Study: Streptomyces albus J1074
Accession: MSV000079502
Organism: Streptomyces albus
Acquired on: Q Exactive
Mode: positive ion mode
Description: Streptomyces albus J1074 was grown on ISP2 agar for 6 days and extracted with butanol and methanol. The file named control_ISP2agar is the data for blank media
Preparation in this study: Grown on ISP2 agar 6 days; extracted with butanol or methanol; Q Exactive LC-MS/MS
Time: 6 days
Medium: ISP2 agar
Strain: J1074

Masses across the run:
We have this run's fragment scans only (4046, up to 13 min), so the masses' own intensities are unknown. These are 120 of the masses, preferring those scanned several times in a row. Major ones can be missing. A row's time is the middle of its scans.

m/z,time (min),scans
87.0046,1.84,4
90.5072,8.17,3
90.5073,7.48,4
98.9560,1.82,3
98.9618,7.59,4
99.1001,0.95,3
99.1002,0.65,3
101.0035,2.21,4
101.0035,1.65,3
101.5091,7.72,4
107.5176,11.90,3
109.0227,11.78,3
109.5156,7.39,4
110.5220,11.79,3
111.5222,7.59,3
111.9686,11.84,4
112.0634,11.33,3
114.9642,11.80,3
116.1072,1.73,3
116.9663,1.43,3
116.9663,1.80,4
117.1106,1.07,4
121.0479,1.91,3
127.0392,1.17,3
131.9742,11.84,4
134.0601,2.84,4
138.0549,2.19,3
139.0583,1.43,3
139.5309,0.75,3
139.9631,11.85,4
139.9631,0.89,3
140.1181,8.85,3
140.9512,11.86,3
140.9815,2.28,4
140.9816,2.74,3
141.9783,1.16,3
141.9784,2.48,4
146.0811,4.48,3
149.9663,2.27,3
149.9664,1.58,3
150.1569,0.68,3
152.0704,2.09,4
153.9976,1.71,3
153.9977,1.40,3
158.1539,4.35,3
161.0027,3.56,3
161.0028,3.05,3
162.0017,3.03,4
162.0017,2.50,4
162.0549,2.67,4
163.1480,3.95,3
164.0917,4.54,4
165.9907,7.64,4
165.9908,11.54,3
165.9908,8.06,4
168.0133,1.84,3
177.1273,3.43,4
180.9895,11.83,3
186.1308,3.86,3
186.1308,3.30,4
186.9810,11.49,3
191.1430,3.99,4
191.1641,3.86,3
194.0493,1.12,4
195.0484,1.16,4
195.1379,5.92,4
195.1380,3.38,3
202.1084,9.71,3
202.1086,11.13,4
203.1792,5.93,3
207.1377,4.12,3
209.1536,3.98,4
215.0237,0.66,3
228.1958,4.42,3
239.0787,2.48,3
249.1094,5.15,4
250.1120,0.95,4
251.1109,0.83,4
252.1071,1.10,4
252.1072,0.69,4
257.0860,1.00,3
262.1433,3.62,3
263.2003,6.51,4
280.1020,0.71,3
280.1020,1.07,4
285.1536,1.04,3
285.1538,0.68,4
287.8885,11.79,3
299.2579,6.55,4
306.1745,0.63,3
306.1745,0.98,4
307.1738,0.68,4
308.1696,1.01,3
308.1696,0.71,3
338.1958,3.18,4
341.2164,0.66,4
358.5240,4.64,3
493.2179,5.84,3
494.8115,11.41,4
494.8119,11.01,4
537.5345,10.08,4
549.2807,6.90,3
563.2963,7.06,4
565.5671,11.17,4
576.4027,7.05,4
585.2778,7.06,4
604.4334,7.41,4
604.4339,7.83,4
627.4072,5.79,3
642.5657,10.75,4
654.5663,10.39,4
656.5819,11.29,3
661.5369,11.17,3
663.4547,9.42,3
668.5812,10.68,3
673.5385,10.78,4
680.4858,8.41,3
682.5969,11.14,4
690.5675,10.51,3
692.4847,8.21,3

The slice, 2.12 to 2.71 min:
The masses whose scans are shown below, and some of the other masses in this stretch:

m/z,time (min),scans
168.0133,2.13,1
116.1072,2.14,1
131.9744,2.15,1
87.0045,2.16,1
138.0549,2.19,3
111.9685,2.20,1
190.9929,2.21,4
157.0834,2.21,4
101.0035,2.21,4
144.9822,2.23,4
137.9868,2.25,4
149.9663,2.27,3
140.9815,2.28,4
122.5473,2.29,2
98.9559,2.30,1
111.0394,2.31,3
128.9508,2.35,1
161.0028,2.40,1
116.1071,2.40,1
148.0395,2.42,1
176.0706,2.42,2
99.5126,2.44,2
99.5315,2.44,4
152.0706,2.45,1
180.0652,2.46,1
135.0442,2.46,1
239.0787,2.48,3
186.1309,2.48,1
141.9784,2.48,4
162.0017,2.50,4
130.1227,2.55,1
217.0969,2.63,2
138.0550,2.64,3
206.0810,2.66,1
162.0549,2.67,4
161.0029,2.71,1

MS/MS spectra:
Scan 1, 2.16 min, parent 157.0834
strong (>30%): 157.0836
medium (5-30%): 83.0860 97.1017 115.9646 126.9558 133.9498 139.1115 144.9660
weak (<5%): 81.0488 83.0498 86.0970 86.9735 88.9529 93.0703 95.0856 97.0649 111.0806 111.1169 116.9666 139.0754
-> By mass alone: 83.0498 C5H7O+.

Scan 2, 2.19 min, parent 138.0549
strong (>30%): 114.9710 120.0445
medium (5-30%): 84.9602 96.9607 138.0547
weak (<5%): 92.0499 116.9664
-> Composition C7H8NO2+; not identified further.
Peak assignments: 92.0499 C6H6N+ (loss of CH2O2); 120.0445 C7H6NO+ (loss of H2O); 138.0547 precursor

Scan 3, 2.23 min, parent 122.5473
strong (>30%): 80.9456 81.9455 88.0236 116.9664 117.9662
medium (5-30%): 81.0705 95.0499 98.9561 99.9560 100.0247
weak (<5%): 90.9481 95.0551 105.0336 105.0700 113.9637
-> Unknown.

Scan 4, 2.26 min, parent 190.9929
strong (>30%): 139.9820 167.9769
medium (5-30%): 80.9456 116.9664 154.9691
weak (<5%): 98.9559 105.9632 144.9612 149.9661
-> Likely inorganic or metal-containing ion.

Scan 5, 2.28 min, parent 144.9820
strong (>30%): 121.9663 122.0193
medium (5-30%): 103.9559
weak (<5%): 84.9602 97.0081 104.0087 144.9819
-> Likely inorganic or metal-containing ion.

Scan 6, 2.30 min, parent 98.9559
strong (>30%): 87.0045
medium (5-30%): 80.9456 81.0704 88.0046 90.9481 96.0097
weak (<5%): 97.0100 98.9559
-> Neutral losses: H2O to 80.9456.

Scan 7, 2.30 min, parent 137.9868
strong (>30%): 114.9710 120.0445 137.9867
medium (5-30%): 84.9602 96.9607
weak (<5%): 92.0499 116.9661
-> Likely inorganic or metal-containing ion.

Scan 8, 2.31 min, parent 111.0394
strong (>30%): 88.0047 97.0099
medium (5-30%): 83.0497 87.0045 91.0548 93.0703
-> No annotation.

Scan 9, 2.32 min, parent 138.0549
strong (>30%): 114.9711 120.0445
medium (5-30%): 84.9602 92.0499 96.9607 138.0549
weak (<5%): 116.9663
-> Composition C7H8NO2+; not identified further.
Peak assignments: 92.0499 C6H6N+ (loss of CH2O2); 120.0445 C7H6NO+ (loss of H2O); 138.0549 precursor

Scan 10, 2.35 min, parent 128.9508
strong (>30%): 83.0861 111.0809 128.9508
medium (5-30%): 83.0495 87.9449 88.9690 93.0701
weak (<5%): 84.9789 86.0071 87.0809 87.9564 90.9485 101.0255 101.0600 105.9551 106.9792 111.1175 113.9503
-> No confident match or formula.

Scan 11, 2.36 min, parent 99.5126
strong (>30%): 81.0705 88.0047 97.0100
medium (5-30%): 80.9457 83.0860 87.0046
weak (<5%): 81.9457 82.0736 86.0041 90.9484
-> Unknown.

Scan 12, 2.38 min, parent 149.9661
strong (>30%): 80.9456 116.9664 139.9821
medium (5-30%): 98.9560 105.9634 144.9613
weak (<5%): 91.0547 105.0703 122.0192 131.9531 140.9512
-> Likely inorganic or metal-containing ion.

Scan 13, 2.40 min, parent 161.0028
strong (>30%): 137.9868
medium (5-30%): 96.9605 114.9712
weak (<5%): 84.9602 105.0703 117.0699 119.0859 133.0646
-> Likely inorganic or metal-containing ion.

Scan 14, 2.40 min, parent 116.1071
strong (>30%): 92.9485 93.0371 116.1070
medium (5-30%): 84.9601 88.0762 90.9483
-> Neutral losses: C2H4 to 88.0762. By mass alone: 88.0762 C4H10NO+.

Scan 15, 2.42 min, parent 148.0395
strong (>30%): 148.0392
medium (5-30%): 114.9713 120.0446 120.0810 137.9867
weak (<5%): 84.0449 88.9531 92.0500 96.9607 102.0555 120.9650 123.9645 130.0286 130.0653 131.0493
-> C8H6NO2+; most likely C8H5NO2 as [M+H]+. No structure assigned.

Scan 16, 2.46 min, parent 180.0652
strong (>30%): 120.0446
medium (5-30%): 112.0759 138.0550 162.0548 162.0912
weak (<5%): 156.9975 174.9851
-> Tentatively N-Acetylanthranilic acid, CC(=O)Nc1ccccc1C(=O)O (C9H9NO3, [M+H]+).
Candidates for C9H9NO3 [M+H]+, with the chance of each: N-Acetylanthranilic acid, CC(=O)Nc1ccccc1C(=O)O: 66%; 4-Acetamidobenzoic acid, CC(=O)Nc1ccc(C(=O)O)cc1: 4%; none of these: 30%
Peak assignments: 120.0446 C7H6NO+ (loss of C2H4O2); 138.0550 C7H8NO2+ (loss of C2H2O); 162.0548 C9H8NO2+ (loss of H2O)

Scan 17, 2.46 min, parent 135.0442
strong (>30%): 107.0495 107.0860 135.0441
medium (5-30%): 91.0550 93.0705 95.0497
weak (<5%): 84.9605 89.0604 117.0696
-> Composition C8H7O2+; not identified further.
Peak assignments: 91.0550 C7H7+ (loss of CO2); 107.0495 C7H7O+ (loss of CO); 135.0441 precursor

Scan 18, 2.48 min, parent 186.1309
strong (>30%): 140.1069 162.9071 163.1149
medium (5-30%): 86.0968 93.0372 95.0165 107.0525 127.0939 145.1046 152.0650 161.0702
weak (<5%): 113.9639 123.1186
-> By mass alone: 86.0968 C5H12N+.

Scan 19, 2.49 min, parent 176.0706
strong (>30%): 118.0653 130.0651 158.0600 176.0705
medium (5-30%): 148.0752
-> C10H10NO2+; most likely C10H9NO2 as [M+H]+. No structure assigned.
Peak assignments: 118.0653 C8H8N+ (loss of C2H2O2); 130.0651 C9H8N+ (loss of CH2O2); 148.0752 C9H10NO+ (loss of CO); 158.0600 C10H8NO+ (loss of H2O); 176.0705 precursor

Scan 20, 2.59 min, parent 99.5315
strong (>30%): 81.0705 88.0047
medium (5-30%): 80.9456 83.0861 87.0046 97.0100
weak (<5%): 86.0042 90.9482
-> Unknown.

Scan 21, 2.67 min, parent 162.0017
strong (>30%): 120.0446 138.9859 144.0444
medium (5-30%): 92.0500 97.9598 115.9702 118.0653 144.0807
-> Likely inorganic or metal-containing ion.

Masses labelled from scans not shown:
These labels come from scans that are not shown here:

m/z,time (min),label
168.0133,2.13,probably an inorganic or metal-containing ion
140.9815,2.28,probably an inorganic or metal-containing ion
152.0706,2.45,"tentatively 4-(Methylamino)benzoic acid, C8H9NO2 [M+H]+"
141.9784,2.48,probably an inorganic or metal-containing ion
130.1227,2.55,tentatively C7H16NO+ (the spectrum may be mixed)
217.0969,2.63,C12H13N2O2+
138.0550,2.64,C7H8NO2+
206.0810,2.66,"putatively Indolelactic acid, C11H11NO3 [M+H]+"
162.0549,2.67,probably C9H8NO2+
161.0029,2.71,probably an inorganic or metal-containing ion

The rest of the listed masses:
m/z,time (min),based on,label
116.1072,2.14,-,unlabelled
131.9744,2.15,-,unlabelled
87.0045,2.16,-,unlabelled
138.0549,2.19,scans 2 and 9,C7H8NO2+
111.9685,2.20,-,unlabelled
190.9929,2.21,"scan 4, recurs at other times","probably an inorganic or metal-containing ion (perhaps background, or a peak's tail)"
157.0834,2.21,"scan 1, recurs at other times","unlabelled (perhaps background, or a peak's tail)"
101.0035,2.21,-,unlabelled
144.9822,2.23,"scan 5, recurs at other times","probably an inorganic or metal-containing ion (perhaps background, or a peak's tail)"
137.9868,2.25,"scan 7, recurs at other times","probably an inorganic or metal-containing ion (perhaps background, or a peak's tail)"
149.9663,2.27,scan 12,probably an inorganic or metal-containing ion
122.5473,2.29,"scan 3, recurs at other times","unlabelled (perhaps background, or a peak's tail)"
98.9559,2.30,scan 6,unlabelled
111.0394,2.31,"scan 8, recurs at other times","unlabelled (perhaps background, or a peak's tail)"
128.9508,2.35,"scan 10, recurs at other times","unlabelled (perhaps background, or a peak's tail)"
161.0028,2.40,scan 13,probably an inorganic or metal-containing ion
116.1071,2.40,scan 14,unlabelled
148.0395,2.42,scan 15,probably C8H5NO2 [M+H]+
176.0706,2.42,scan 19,probably C10H9NO2 [M+H]+
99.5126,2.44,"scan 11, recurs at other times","unlabelled (perhaps background, or a peak's tail)"
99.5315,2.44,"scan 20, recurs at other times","unlabelled (perhaps background, or a peak's tail)"
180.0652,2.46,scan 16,"tentatively N-Acetylanthranilic acid, C9H9NO3 [M+H]+"
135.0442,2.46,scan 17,C8H7O2+
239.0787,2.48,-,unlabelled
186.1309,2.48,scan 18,unlabelled
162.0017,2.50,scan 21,probably an inorganic or metal-containing ion